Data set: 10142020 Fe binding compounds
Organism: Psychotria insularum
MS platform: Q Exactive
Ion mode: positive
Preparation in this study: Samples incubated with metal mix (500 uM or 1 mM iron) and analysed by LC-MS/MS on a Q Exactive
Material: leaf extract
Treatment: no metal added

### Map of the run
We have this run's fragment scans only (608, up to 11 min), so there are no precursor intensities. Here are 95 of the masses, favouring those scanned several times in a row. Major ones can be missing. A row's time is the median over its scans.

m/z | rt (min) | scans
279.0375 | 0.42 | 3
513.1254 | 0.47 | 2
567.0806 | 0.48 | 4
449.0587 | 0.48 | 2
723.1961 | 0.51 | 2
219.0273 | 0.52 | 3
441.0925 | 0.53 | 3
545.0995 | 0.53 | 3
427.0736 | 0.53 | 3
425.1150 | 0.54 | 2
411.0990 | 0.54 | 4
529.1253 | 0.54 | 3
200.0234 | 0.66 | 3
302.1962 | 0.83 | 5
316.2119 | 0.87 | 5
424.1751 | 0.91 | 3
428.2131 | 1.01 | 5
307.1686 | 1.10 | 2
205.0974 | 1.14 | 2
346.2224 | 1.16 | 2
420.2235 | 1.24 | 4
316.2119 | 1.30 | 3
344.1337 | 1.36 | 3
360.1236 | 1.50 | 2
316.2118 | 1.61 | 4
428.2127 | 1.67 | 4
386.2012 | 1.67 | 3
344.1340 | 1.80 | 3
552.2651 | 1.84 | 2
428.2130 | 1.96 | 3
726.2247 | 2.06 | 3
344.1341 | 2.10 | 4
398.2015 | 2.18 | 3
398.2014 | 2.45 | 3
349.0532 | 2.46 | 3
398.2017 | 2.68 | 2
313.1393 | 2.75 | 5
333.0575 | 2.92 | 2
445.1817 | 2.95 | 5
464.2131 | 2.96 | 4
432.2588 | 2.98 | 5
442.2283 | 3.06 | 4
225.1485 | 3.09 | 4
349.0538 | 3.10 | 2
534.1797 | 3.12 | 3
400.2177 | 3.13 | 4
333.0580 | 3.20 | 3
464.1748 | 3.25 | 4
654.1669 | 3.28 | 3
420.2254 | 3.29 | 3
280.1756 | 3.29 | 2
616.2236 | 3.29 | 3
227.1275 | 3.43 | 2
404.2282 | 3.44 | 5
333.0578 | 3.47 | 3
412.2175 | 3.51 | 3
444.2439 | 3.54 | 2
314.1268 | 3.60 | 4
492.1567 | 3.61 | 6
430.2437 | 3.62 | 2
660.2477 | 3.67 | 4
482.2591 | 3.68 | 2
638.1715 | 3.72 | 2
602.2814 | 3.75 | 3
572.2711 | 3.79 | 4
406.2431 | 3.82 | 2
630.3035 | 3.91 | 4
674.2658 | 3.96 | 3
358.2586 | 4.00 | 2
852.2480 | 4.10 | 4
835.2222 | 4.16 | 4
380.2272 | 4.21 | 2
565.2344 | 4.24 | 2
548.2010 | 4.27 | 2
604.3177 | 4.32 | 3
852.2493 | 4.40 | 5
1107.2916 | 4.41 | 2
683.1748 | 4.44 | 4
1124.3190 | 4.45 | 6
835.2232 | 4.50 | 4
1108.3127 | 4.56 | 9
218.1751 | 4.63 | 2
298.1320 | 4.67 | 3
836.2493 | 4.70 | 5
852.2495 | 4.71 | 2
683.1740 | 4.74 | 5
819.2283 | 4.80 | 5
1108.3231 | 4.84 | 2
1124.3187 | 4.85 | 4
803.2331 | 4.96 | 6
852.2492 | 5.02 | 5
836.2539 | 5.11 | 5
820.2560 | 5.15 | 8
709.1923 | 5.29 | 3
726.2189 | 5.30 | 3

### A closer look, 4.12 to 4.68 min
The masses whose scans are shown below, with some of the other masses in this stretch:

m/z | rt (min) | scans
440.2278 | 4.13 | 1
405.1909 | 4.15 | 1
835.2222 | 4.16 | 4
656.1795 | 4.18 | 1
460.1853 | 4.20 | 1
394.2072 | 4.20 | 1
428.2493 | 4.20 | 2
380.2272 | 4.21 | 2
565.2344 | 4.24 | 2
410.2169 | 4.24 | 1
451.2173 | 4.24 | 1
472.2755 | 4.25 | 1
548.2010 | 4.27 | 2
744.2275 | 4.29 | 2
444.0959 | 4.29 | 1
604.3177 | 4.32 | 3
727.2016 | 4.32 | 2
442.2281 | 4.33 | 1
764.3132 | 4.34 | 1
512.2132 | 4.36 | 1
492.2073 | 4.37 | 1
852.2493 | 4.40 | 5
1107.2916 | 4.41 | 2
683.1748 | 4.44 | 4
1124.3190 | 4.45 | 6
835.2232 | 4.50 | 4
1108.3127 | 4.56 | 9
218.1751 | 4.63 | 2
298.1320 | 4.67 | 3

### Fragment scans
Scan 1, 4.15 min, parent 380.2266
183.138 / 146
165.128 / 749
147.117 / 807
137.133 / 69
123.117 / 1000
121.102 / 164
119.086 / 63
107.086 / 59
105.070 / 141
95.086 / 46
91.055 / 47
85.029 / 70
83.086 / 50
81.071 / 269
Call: Ion C17H34NO8+, likely [M+NH4]+ of C17H30O8; structure open. Class: Fatty Acyls.
Assigned peaks: 183.138 C11H19O2+ (C6H15NO6 lost); 165.128 C11H17O+; 147.117 C11H15+; 137.133 C10H17+; 123.117 C9H15+; 121.102 C9H13+; 119.086 C9H11+; 107.086 C8H11+; 105.070 C8H9+; 95.086 C7H11+; 91.055 C7H7+; 85.029 C4H5O2+; 83.086 C6H11+; 81.071 C6H9+
Ranked candidates for C17H30O8 [M+NH4]+: CC(CCCCCC1CCC(=O)O1)OC1OC(CO)C(O)C(O)C1O (in silico): 0.06; CCC(CCCC1CC1CC(=O)O)OC1OC(CO)C(O)C(O)C1O: 0.04; none of these: 0.90

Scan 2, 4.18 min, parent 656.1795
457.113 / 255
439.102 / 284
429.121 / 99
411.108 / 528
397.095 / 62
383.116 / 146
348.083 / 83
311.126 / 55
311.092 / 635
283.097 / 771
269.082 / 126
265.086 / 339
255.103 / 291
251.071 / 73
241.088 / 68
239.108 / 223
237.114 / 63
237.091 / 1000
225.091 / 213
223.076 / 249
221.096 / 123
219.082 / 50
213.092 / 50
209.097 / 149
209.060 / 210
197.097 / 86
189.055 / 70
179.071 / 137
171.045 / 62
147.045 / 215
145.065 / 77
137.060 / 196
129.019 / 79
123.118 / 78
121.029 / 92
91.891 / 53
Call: Small ions: 123.118 C9H15+. Ranked ion formulas (unconfirmed): C26H35NNaO17+, score 0.09. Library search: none.

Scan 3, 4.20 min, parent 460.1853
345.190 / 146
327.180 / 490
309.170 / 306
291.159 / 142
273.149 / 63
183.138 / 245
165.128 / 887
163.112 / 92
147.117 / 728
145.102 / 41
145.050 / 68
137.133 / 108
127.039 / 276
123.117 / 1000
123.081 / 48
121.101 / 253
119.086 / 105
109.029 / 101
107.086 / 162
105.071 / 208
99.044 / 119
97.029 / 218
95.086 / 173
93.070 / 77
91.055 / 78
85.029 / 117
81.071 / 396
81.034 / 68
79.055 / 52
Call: Small ions: 147.117 C11H15+, 137.133 C10H17+, 123.117 C9H15+, 121.101 C9H13+, 119.086 C9H11+, 107.086 C8H11+, 105.071 C8H9+, 95.086 C7H11+, 93.070 C7H9+, 91.055 C7H7+, 85.029 C4H5O2+, 81.071 C6H9+, 81.034 C5H5O+, 79.055 C6H7+. Formula: undetermined. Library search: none.

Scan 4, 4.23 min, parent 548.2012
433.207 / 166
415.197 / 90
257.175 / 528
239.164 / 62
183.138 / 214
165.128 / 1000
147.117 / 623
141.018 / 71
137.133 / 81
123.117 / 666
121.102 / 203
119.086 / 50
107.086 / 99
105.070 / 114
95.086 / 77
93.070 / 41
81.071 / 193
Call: Ion C20H38NO14S+, likely [M+NH4]+ of C20H34O14S; structure open.
Assigned peaks: 257.175 C14H25O4+; 239.164 C14H23O3+; 183.138 C11H19O2+; 165.128 C11H17O+; 147.117 C11H15+; 141.018 C6H5O4+; 137.133 C10H17+; 123.117 C9H15+; 121.102 C9H13+; 119.086 C9H11+; 107.086 C8H11+; 105.070 C8H9+; 95.086 C7H11+; 93.070 C7H9+; 81.071 C6H9+

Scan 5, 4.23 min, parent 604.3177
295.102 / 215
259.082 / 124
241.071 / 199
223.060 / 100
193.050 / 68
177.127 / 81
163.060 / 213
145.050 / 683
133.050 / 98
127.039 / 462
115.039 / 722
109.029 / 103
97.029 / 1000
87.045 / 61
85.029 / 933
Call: Ion C25H50NO15+, likely [M+NH4]+ of C25H46O15; structure open. Class: Fatty Acyls.
Assigned peaks: 295.102 C11H19O9+; 259.082 C11H15O7+; 241.071 C11H13O6+; 223.060 C11H11O5+; 193.050 C10H9O4+; 177.127 C12H17O+; 163.060 C6H11O5+; 145.050 C6H9O4+; 133.050 C5H9O4+; 127.039 C6H7O3+; 115.039 C5H7O3+; 109.029 C6H5O2+; 97.029 C5H5O2+; 87.045 C4H7O2+; 85.029 C4H5O2+

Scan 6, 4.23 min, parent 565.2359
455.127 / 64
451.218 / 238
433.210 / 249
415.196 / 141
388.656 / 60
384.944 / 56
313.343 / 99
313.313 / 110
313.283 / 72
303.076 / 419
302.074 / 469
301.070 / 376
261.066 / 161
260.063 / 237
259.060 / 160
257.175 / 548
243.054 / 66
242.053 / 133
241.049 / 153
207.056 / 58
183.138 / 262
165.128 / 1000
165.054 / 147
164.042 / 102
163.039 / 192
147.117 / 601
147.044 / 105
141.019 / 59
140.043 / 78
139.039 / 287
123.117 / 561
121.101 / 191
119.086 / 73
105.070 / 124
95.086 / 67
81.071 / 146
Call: Small ions: 147.117 C11H15+, 123.117 C9H15+, 121.101 C9H13+, 119.086 C9H11+, 105.070 C8H9+, 95.086 C7H11+, 81.071 C6H9+. Ranked ion formulas (unconfirmed): C22H37N4O13+, score 0.16. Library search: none.

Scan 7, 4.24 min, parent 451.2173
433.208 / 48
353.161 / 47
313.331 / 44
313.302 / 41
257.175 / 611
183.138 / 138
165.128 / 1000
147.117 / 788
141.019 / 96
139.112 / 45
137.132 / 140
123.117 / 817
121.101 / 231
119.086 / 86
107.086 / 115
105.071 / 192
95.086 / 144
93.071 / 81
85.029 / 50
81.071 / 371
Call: Ranked ion formulas (unconfirmed): C20H35O11+, score 0.90. The first would be C20H34O11 as [M+H]+. If C20H35O11+: assigned ions: 433.208 C20H33O10+, 353.161 C18H25O7+, 257.175 C14H25O4+, 183.138 C11H19O2+, 165.128 C11H17O+, 147.117 C11H15+, 141.019 C6H5O4+, 139.112 C9H15O+, 137.132 C10H17+, 123.117 C9H15+, 121.101 C9H13+, 119.086 C9H11+, 107.086 C8H11+, 105.071 C8H9+, 95.086 C7H11+, 93.071 C7H9+, 85.029 C4H5O2+, 81.071 C6H9+. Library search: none.

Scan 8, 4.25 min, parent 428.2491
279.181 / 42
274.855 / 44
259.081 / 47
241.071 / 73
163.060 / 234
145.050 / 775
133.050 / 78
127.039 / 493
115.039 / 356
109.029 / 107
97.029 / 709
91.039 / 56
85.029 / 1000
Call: Ion C18H38NO10+, likely [M+NH4]+ of C18H34O10; structure open. Class: Fatty Acyls.
Assigned peaks: 279.181 C13H27O6+ (C5H11NO4 lost); 163.060 C6H11O5+; 145.050 C6H9O4+; 133.050 C5H9O4+; 127.039 C6H7O3+; 115.039 C5H7O3+; 109.029 C6H5O2+; 97.029 C5H5O2+; 91.039 C3H7O3+; 85.029 C4H5O2+

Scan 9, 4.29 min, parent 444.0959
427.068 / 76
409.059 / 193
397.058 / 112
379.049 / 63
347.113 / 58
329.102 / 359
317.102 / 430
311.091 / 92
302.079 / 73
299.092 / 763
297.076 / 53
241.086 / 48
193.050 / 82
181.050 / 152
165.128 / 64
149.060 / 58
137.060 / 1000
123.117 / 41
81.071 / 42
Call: Mass differences fit H2O + NH3 to 409.059. Ranked ion formulas (unconfirmed): C21H19ClN3O6+, score 0.14. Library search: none.

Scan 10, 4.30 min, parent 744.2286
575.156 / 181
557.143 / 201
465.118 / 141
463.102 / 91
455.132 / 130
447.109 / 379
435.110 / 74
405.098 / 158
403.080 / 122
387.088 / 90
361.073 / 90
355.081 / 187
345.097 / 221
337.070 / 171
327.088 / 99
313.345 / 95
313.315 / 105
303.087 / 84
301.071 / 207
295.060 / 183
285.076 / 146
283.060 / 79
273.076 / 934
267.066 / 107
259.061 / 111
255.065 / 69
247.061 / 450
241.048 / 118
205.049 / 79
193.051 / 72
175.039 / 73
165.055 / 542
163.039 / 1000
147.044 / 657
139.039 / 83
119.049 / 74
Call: Ion C39H38NO14+, likely [M+NH4]+ of C39H34O14; structure open.
Assigned peaks: 575.156 C31H27O11+ (C8H11NO3 lost); 557.143 C31H25O10+ (C8H13NO4 lost); 465.118 C25H21O9+; 463.102 C25H19O9+; 455.132 C31H19O4+; 447.109 C25H19O8+; 435.110 C24H19O8+; 405.098 C23H17O7+; 403.080 C23H15O7+; 387.088 C23H15O6+; 361.073 C21H13O6+; 355.081 C19H15O7+; 345.097 C18H17O7+; 337.070 C19H13O6+; 327.088 C18H15O6+; 303.087 C16H15O6+; 301.071 C16H13O6+; 295.060 C17H11O5+; 285.076 C16H13O5+; 283.060 C16H11O5+; 273.076 C15H13O5+; 267.066 C16H11O4+; 259.061 C14H11O5+; 255.065 C15H11O4+; 247.061 C13H11O5+; 193.051 C10H9O4+; 175.039 C10H7O3+; 165.055 C9H9O3+; 163.039 C9H7O3+; 147.044 C9H7O2+; 139.039 C7H7O3+; 119.049 C8H7O+

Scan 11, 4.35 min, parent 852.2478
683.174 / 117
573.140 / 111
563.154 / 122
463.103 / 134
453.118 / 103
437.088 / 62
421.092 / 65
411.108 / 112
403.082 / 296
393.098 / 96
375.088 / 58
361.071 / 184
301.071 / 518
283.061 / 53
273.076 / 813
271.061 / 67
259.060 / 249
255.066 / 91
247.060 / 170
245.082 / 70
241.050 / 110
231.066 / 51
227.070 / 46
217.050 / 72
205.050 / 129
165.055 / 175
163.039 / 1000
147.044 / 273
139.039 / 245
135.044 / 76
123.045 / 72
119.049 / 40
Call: Ion C45H42NO16+, likely [M+NH4]+ of C45H38O16; structure open. Class: Flavonoids.
Assigned peaks: 683.174 C37H31O13+ (C8H11NO3 lost); 573.140 C31H25O11+; 463.103 C25H19O9+; 453.118 C24H21O9+; 437.088 C23H17O9+; 421.092 C23H17O8+; 411.108 C22H19O8+; 403.082 C23H15O7+; 393.098 C22H17O7+; 375.088 C22H15O6+; 361.071 C21H13O6+; 301.071 C16H13O6+; 283.061 C16H11O5+; 273.076 C15H13O5+; 271.061 C15H11O5+; 259.060 C14H11O5+; 255.066 C15H11O4+; 247.060 C13H11O5+; 245.082 C14H13O4+; 241.050 C14H9O4+; 231.066 C13H11O4+; 227.070 C14H11O3+; 217.050 C12H9O4+; 205.050 C11H9O4+; 165.055 C9H9O3+; 163.039 C9H7O3+; 147.044 C9H7O2+; 139.039 C7H7O3+; 135.044 C8H7O2+; 123.045 C7H7O2+; 119.049 C8H7O+
Ranked candidates for C45H38O16 [M+NH4]+: Fisetinidol-(4beta->8)-catechin-(6->4beta)-ent-fisetinidol, Oc1ccc2c(c1)OC(c1ccc(O)c(O)c1)C(O)C2c1c(O)c2c(c(C3c4ccc(O)cc4OC(c4ccc(O)c(O)c4)C3O)c1O)OC(c1ccc(O)c(O)c1)C(O)C2: 0.19; Oc1ccc(C2c3c(O)c(C4c5ccc(O)cc5OC(c5ccc(O)c(O)c5)C4O)c4c(c3OC(c3ccc(O)c(O)c3)C2O)CC(O)C(c2ccc(O)c(O)c2)O4)c(O)c1: 0.10; Oc1ccc(C2c3c4c(c(O)c(C5c6ccc(O)cc6OC(c6ccc(O)c(O)c6)C5O)c3OC(c3ccc(O)c(O)c3)C2O)CC(O)C(c2ccc(O)c(O)c2)O4)c(O)c1: 0.03; none of these: 0.68

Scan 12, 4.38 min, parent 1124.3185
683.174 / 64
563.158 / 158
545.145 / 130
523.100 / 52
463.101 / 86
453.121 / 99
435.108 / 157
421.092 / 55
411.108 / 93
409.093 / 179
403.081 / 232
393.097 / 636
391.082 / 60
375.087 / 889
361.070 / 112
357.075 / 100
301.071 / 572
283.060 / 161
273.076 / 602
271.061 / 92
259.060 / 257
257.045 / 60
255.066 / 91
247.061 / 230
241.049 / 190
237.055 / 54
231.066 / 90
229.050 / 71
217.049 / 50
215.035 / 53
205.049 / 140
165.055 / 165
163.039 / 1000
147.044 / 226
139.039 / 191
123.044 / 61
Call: Ion C60H54NO21+, likely [M+NH4]+ of C60H50O21; structure open. Class: Flavonoids.
Assigned peaks: 453.121 C24H21O9+; 435.108 C24H19O8+; 421.092 C23H17O8+; 411.108 C22H19O8+; 409.093 C22H17O8+; 403.081 C23H15O7+; 393.097 C22H17O7+; 391.082 C22H15O7+; 375.087 C22H15O6+; 361.070 C21H13O6+; 357.075 C22H13O5+; 301.071 C16H13O6+; 283.060 C16H11O5+; 273.076 C15H13O5+; 271.061 C15H11O5+; 259.060 C14H11O5+; 257.045 C14H9O5+; 255.066 C15H11O4+; 247.061 C13H11O5+; 241.049 C14H9O4+; 237.055 C15H9O3+; 231.066 C13H11O4+; 229.050 C13H9O4+; 217.049 C12H9O4+; 215.035 C12H7O4+; 205.049 C11H9O4+; 165.055 C9H9O3+; 163.039 C9H7O3+; 147.044 C9H7O2+; 139.039 C7H7O3+; 123.044 C7H7O2+
Ranked candidates for C60H50O21 [M+NH4]+: Oc1ccc2c(c1)OC(c1ccc(O)c(O)c1)C(O)C2c1cc2c(cc1O)OC(c1ccc(O)c(O)c1)C(O)C2c1c(O)c(C2c3ccc(O)cc3OC(c3ccc(O)c(O)c3)C2O)c(O)c2c1OC(c1ccc(O)c(O)c1)C(O)C2: 0.14; Oc1ccc2c(c1)OC(c1ccc(O)c(O)c1)C(O)C2c1cc2c(cc1O)OC(c1ccc(O)c(O)c1)C(O)C2c1cc2c(cc1O)OC(c1ccc(O)c(O)c1)C(O)C2c1c(O)cc2c(c1O)CC(O)C(c1ccc(O)c(O)c1)O2: 0.07; Oc1ccc2c(c1)OC(c1ccc(O)c(O)c1)C(O)C2c1cc2c(cc1O)OC(c1ccc(O)c(O)c1)C(O)C2c1c(O)c2c(c(C3c4ccc(O)cc4OC(c4ccc(O)c(O)c4)C3O)c1O)OC(c1ccc(O)c(O)c1)C(O)C2: 0.04; none of these: 0.75

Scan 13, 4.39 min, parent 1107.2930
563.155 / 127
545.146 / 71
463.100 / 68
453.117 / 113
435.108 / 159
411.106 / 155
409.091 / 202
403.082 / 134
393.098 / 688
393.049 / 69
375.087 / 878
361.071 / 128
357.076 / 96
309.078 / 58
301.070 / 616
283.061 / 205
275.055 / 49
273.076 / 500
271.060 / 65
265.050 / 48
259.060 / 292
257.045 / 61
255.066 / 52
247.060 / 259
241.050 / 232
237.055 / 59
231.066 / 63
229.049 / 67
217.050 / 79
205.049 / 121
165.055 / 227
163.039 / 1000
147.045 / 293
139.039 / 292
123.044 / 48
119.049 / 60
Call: Elutes with scan 12, and together they fit one molecule, C60H50O21, as [M+NH4]+ there and [M+H]+ here. That would make the ion C60H51O21+.
Assigned peaks: 453.117 C24H21O9+; 435.108 C24H19O8+; 409.091 C22H17O8+; 403.082 C23H15O7+; 393.098 C22H17O7+; 393.049 C17H13O11+; 375.087 C22H15O6+; 361.071 C21H13O6+; 357.076 C22H13O5+; 309.078 C18H13O5+; 301.070 C16H13O6+; 283.061 C16H11O5+; 275.055 C14H11O6+; 273.076 C15H13O5+; 271.060 C15H11O5+; 265.050 C16H9O4+; 259.060 C14H11O5+; 257.045 C14H9O5+; 255.066 C15H11O4+; 247.060 C13H11O5+; 241.050 C14H9O4+; 237.055 C15H9O3+; 231.066 C13H11O4+; 229.049 C13H9O4+; 217.050 C12H9O4+; 205.049 C11H9O4+; 165.055 C9H9O3+; 163.039 C9H7O3+; 147.045 C9H7O2+; 139.039 C7H7O3+; 123.044 C7H7O2+; 119.049 C8H7O+
Ranked candidates for C60H50O21 [M+H]+: Oc1ccc2c(c1)OC(c1ccc(O)c(O)c1)C(O)C2c1cc2c(cc1O)OC(c1ccc(O)c(O)c1)C(O)C2c1c(O)c(C2c3ccc(O)cc3OC(c3ccc(O)c(O)c3)C2O)c(O)c2c1OC(c1ccc(O)c(O)c1)C(O)C2: 0.09; Oc1ccc2c(c1)OC(c1ccc(O)c(O)c1)C(O)C2c1cc2c(cc1O)OC(c1ccc(O)c(O)c1)C(O)C2c1c(O)c2c(c(C3c4ccc(O)cc4OC(c4ccc(O)c(O)c4)C3O)c1O)OC(c1ccc(O)c(O)c1)C(O)C2: 0.05; none of these: 0.86

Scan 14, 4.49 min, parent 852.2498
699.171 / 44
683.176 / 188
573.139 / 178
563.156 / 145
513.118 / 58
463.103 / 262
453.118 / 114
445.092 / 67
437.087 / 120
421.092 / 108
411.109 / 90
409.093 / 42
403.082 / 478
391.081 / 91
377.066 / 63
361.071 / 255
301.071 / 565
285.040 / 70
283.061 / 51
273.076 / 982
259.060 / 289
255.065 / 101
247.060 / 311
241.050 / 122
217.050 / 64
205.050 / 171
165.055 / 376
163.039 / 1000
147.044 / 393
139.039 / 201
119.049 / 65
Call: Ion C45H42NO16+, likely [M+NH4]+ of C45H38O16; structure open. Class: Flavonoids.
Assigned peaks: 699.171 C37H31O14+ (C8H11NO2 lost); 683.176 C37H31O13+ (C8H11NO3 lost); 573.139 C31H25O11+; 563.156 C30H27O11+; 513.118 C29H21O9+; 463.103 C25H19O9+; 453.118 C24H21O9+; 445.092 C25H17O8+; 437.087 C23H17O9+; 421.092 C23H17O8+; 411.109 C22H19O8+; 409.093 C22H17O8+; 403.082 C23H15O7+; 391.081 C22H15O7+; 377.066 C21H13O7+; 361.071 C21H13O6+; 301.071 C16H13O6+; 285.040 C15H9O6+; 283.061 C16H11O5+; 273.076 C15H13O5+; 259.060 C14H11O5+; 255.065 C15H11O4+; 247.060 C13H11O5+; 241.050 C14H9O4+; 217.050 C12H9O4+; 205.050 C11H9O4+; 165.055 C9H9O3+; 163.039 C9H7O3+; 147.044 C9H7O2+; 139.039 C7H7O3+; 119.049 C8H7O+
Ranked candidates for C45H38O16 [M+NH4]+: Fisetinidol-(4beta->8)-catechin-(6->4beta)-ent-fisetinidol, Oc1ccc2c(c1)OC(c1ccc(O)c(O)c1)C(O)C2c1c(O)c2c(c(C3c4ccc(O)cc4OC(c4ccc(O)c(O)c4)C3O)c1O)OC(c1ccc(O)c(O)c1)C(O)C2: 0.19; Oc1ccc(C2c3c(O)c(C4c5ccc(O)cc5OC(c5ccc(O)c(O)c5)C4O)c4c(c3OC(c3ccc(O)c(O)c3)C2O)CC(O)C(c2ccc(O)c(O)c2)O4)c(O)c1: 0.10; Oc1ccc(C2c3c4c(c(O)c(C5c6ccc(O)cc6OC(c6ccc(O)c(O)c6)C5O)c3OC(c3ccc(O)c(O)c3)C2O)CC(O)C(c2ccc(O)c(O)c2)O4)c(O)c1: 0.03; none of these: 0.68

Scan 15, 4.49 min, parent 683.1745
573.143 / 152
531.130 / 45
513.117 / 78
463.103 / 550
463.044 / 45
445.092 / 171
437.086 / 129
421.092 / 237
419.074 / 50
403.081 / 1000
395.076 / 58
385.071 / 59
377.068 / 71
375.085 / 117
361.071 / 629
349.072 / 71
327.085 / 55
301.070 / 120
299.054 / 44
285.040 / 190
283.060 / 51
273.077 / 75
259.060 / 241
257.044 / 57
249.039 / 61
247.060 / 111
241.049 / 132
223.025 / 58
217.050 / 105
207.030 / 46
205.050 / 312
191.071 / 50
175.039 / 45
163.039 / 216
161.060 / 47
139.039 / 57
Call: Ranked ion formulas (unconfirmed): C35H32NaO13+, score 0.11; C37H31O13+, score 0.09. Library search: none.

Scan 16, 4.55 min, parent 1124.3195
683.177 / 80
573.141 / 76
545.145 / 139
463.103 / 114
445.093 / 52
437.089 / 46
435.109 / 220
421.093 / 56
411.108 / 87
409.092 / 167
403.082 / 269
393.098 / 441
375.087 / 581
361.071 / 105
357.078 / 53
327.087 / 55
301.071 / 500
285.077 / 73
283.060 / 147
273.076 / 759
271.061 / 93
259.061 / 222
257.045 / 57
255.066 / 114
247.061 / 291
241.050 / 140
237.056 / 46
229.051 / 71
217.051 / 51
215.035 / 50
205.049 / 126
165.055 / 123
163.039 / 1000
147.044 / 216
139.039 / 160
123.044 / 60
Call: Ion C60H54NO21+, likely [M+NH4]+ of C60H50O21; structure open. Class: Flavonoids.
Assigned peaks: 683.177 C37H31O13+; 463.103 C25H19O9+; 445.093 C25H17O8+; 437.089 C23H17O9+; 435.109 C24H19O8+; 421.093 C23H17O8+; 411.108 C22H19O8+; 409.092 C22H17O8+; 403.082 C23H15O7+; 393.098 C22H17O7+; 375.087 C22H15O6+; 361.071 C21H13O6+; 357.078 C22H13O5+; 327.087 C18H15O6+; 301.071 C16H13O6+; 285.077 C16H13O5+; 283.060 C16H11O5+; 273.076 C15H13O5+; 271.061 C15H11O5+; 259.061 C14H11O5+; 257.045 C14H9O5+; 255.066 C15H11O4+; 247.061 C13H11O5+; 241.050 C14H9O4+; 237.056 C15H9O3+; 229.051 C13H9O4+; 217.051 C12H9O4+; 215.035 C12H7O4+; 205.049 C11H9O4+; 165.055 C9H9O3+; 163.039 C9H7O3+; 147.044 C9H7O2+; 139.039 C7H7O3+; 123.044 C7H7O2+
Ranked candidates for C60H50O21 [M+NH4]+: Oc1ccc2c(c1)OC(c1ccc(O)c(O)c1)C(O)C2c1cc2c(cc1O)OC(c1ccc(O)c(O)c1)C(O)C2c1c(O)c(C2c3ccc(O)cc3OC(c3ccc(O)c(O)c3)C2O)c(O)c2c1OC(c1ccc(O)c(O)c1)C(O)C2: 0.14; Oc1ccc2c(c1)OC(c1ccc(O)c(O)c1)C(O)C2c1cc2c(cc1O)OC(c1ccc(O)c(O)c1)C(O)C2c1cc2c(cc1O)OC(c1ccc(O)c(O)c1)C(O)C2c1c(O)cc2c(c1O)CC(O)C(c1ccc(O)c(O)c1)O2: 0.07; Oc1ccc2c(c1)OC(c1ccc(O)c(O)c1)C(O)C2c1cc2c(cc1O)OC(c1ccc(O)c(O)c1)C(O)C2c1c(O)c2c(c(C3c4ccc(O)cc4OC(c4ccc(O)c(O)c4)C3O)c1O)OC(c1ccc(O)c(O)c1)C(O)C2: 0.04; none of these: 0.75

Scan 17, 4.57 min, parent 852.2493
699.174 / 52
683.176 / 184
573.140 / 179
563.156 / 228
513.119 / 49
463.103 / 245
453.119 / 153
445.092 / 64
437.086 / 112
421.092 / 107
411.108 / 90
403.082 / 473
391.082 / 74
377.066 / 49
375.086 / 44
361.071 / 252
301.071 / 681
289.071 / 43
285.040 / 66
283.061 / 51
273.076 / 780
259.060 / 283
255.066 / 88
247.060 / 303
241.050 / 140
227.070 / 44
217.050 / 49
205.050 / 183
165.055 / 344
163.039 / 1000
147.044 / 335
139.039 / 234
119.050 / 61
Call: Ion C45H42NO16+, likely [M+NH4]+ of C45H38O16; structure open. Class: Flavonoids.
Assigned peaks: 699.174 C37H31O14+ (C8H11NO2 lost); 683.176 C37H31O13+ (C8H11NO3 lost); 573.140 C31H25O11+; 563.156 C30H27O11+; 513.119 C29H21O9+; 463.103 C25H19O9+; 453.119 C24H21O9+; 445.092 C25H17O8+; 437.086 C23H17O9+; 421.092 C23H17O8+; 411.108 C22H19O8+; 403.082 C23H15O7+; 391.082 C22H15O7+; 377.066 C21H13O7+; 375.086 C22H15O6+; 361.071 C21H13O6+; 301.071 C16H13O6+; 289.071 C15H13O6+; 285.040 C15H9O6+; 283.061 C16H11O5+; 273.076 C15H13O5+; 259.060 C14H11O5+; 255.066 C15H11O4+; 247.060 C13H11O5+; 241.050 C14H9O4+; 227.070 C14H11O3+; 217.050 C12H9O4+; 205.050 C11H9O4+; 165.055 C9H9O3+; 163.039 C9H7O3+; 147.044 C9H7O2+; 139.039 C7H7O3+; 119.050 C8H7O+
Ranked candidates for C45H38O16 [M+NH4]+: Fisetinidol-(4beta->8)-catechin-(6->4beta)-ent-fisetinidol, Oc1ccc2c(c1)OC(c1ccc(O)c(O)c1)C(O)C2c1c(O)c2c(c(C3c4ccc(O)cc4OC(c4ccc(O)c(O)c4)C3O)c1O)OC(c1ccc(O)c(O)c1)C(O)C2: 0.19; Oc1ccc(C2c3c(O)c(C4c5ccc(O)cc5OC(c5ccc(O)c(O)c5)C4O)c4c(c3OC(c3ccc(O)c(O)c3)C2O)CC(O)C(c2ccc(O)c(O)c2)O4)c(O)c1: 0.10; Oc1ccc(C2c3c4c(c(O)c(C5c6ccc(O)cc6OC(c6ccc(O)c(O)c6)C5O)c3OC(c3ccc(O)c(O)c3)C2O)CC(O)C(c2ccc(O)c(O)c2)O4)c(O)c1: 0.03; none of these: 0.68

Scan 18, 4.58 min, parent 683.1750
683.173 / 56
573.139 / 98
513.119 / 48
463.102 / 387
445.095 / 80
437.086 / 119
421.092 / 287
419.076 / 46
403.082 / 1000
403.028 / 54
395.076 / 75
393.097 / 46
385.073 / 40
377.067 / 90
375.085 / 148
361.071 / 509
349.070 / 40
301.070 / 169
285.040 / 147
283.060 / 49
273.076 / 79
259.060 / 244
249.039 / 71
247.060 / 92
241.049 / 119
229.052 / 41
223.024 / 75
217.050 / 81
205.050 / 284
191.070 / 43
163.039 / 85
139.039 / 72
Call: Ranked ion formulas (unconfirmed): C30H36O16P+, score 0.21. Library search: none.

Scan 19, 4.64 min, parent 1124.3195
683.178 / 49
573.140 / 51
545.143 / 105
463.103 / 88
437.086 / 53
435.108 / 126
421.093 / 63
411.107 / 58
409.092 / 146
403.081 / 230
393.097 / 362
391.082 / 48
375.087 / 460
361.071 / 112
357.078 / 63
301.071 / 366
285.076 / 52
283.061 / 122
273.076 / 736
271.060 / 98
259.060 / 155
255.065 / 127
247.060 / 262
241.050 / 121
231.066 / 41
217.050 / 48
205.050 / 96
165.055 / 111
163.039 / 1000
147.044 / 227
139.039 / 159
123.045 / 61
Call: Ion C60H54NO21+, likely [M+NH4]+ of C60H50O21; structure open. Class: Flavonoids.
Assigned peaks: 683.178 C37H31O13+; 463.103 C25H19O9+; 437.086 C23H17O9+; 435.108 C24H19O8+; 421.093 C23H17O8+; 411.107 C22H19O8+; 409.092 C22H17O8+; 403.081 C23H15O7+; 393.097 C22H17O7+; 391.082 C22H15O7+; 375.087 C22H15O6+; 361.071 C21H13O6+; 357.078 C22H13O5+; 301.071 C16H13O6+; 285.076 C16H13O5+; 283.061 C16H11O5+; 273.076 C15H13O5+; 271.060 C15H11O5+; 259.060 C14H11O5+; 255.065 C15H11O4+; 247.060 C13H11O5+; 241.050 C14H9O4+; 231.066 C13H11O4+; 217.050 C12H9O4+; 205.050 C11H9O4+; 165.055 C9H9O3+; 163.039 C9H7O3+; 147.044 C9H7O2+; 139.039 C7H7O3+; 123.045 C7H7O2+
Ranked candidates for C60H50O21 [M+NH4]+: Oc1ccc2c(c1)OC(c1ccc(O)c(O)c1)C(O)C2c1cc2c(cc1O)OC(c1ccc(O)c(O)c1)C(O)C2c1c(O)c(C2c3ccc(O)cc3OC(c3ccc(O)c(O)c3)C2O)c(O)c2c1OC(c1ccc(O)c(O)c1)C(O)C2: 0.14; Oc1ccc2c(c1)OC(c1ccc(O)c(O)c1)C(O)C2c1cc2c(cc1O)OC(c1ccc(O)c(O)c1)C(O)C2c1cc2c(cc1O)OC(c1ccc(O)c(O)c1)C(O)C2c1c(O)cc2c(c1O)CC(O)C(c1ccc(O)c(O)c1)O2: 0.07; Oc1ccc2c(c1)OC(c1ccc(O)c(O)c1)C(O)C2c1cc2c(cc1O)OC(c1ccc(O)c(O)c1)C(O)C2c1c(O)c2c(c(C3c4ccc(O)cc4OC(c4ccc(O)c(O)c4)C3O)c1O)OC(c1ccc(O)c(O)c1)C(O)C2: 0.04; none of these: 0.75

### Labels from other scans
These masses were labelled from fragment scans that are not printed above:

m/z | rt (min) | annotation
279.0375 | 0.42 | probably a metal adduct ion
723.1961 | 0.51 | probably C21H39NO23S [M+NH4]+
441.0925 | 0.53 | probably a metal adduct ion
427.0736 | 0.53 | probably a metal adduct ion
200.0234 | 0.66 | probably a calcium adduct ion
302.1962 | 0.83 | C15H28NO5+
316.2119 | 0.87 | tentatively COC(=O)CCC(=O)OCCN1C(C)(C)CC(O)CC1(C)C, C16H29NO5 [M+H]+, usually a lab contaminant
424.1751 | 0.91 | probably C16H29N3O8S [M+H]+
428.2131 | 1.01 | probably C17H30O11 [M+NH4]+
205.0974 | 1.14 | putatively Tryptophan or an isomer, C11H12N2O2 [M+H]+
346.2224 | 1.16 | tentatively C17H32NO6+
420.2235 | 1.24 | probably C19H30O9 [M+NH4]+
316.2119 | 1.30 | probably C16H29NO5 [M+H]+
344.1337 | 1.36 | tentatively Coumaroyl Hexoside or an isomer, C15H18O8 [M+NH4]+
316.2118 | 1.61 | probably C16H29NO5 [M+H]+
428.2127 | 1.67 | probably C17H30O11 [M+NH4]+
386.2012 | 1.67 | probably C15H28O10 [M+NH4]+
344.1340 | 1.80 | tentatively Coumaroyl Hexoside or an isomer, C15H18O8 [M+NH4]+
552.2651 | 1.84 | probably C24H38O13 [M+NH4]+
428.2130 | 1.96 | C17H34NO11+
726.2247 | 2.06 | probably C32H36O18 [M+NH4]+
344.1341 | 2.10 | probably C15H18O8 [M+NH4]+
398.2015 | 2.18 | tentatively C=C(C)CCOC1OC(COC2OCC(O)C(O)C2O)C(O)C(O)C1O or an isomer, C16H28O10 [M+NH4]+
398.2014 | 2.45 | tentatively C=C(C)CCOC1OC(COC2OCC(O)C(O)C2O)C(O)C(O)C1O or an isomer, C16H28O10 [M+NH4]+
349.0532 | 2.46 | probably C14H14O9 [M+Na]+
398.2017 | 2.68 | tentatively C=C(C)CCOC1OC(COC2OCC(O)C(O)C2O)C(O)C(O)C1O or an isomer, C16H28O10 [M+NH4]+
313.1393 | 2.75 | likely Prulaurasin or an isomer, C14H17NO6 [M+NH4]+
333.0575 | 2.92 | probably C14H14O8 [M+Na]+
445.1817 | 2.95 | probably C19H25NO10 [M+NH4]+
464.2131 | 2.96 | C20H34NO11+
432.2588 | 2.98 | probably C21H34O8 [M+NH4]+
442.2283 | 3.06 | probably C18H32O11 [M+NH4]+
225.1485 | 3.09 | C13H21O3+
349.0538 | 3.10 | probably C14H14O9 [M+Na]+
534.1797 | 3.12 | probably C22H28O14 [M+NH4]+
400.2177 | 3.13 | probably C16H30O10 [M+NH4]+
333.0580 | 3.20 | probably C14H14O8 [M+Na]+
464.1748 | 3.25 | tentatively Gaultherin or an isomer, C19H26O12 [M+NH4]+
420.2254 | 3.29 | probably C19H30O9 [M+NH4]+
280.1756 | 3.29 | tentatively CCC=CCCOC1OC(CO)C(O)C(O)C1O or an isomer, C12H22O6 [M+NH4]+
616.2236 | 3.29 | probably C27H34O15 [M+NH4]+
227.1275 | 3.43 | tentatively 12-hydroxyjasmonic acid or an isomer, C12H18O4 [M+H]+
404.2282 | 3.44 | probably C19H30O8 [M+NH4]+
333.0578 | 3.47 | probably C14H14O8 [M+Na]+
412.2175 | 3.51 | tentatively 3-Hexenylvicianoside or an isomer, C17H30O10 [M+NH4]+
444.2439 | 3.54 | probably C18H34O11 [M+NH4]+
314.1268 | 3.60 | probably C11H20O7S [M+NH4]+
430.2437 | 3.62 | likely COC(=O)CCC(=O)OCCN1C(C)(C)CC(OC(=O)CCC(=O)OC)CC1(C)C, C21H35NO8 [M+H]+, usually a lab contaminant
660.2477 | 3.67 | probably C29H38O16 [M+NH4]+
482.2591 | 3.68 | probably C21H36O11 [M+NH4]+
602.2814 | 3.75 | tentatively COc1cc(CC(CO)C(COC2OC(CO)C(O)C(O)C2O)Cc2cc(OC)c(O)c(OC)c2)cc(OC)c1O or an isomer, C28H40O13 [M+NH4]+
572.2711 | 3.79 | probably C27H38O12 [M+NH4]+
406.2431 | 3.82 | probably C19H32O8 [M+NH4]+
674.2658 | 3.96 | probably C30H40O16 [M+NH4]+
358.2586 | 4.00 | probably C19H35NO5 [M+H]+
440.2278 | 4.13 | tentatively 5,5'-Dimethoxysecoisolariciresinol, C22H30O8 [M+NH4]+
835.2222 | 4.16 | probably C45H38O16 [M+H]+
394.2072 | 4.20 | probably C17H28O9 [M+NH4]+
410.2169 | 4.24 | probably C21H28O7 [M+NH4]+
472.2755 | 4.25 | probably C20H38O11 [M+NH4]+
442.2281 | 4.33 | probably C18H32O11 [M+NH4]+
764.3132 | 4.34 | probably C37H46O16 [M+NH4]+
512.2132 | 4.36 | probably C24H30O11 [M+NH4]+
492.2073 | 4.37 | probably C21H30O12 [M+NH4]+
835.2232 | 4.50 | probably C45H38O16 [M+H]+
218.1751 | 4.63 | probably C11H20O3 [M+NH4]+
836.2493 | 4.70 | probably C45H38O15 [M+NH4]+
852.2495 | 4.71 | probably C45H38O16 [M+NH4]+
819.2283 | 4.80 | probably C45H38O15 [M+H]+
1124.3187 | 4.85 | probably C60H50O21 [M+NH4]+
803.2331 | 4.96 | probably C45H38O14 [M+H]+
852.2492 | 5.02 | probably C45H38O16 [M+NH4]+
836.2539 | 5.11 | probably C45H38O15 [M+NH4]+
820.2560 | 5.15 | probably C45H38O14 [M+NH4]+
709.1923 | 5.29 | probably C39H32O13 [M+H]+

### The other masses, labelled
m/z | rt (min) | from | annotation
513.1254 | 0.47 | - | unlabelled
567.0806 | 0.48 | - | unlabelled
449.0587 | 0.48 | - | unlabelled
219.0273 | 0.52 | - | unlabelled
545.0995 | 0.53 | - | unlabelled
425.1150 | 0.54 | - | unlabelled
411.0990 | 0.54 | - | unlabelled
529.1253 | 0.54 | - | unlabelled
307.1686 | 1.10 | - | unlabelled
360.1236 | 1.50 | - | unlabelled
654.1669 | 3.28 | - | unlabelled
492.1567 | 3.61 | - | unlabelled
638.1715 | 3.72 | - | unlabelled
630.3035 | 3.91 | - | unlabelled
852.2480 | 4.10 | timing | probably [M+NH4]+ of the molecule that gives 835.2222 (C45H38O16)
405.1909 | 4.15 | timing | probably [M+H-H2O]+ of the molecule that gives 440.2278 (tentatively 5,5'-Dimethoxysecoisolariciresinol)
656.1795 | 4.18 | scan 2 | unlabelled
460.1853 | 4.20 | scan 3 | unlabelled
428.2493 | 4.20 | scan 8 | probably C18H34O10 [M+NH4]+
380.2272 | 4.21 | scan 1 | probably C17H30O8 [M+NH4]+
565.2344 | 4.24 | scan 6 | unlabelled
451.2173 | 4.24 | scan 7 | unlabelled
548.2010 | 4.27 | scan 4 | probably C20H34O14S [M+NH4]+
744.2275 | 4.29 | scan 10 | probably C39H34O14 [M+NH4]+
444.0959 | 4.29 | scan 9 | unlabelled
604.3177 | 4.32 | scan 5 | probably C25H46O15 [M+NH4]+
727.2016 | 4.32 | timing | probably [M+H]+ of the molecule that gives 744.2275 (C39H34O14)
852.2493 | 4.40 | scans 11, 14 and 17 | probably C45H38O16 [M+NH4]+
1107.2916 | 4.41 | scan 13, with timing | probably [M+H]+ of the molecule that gives 1124.3190 (C60H50O21)
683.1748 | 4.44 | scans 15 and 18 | unlabelled
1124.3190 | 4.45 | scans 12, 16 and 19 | probably C60H50O21 [M+NH4]+
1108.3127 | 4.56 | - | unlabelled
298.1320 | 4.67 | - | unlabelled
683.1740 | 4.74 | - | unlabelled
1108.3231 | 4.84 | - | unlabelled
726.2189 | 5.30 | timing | probably [M+NH4]+ of the molecule that gives 709.1923 (C39H32O13)

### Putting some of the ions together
- At 4.13 min, 2 masses probably come from one molecule, tentatively 5,5'-Dimethoxysecoisolariciresinol (C22H30O8): 440.2278 [M+NH4]+ and 405.1909 [M+H-H2O]+.
- At 4.16 min, 2 masses probably come from one molecule, C45H38O16: 835.2222 [M+H]+ and 852.2480 [M+NH4]+.
- At 4.29 min, 2 masses probably come from one molecule, C39H34O14: 744.2275 [M+NH4]+ and 727.2016 [M+H]+.
- At 4.45 min, 2 masses probably come from one molecule, C60H50O21: 1124.3190 [M+NH4]+ and 1107.2916 [M+H]+.
- At 5.29 min, 2 masses probably come from one molecule, C39H32O13: 709.1923 [M+H]+ and 726.2189 [M+NH4]+.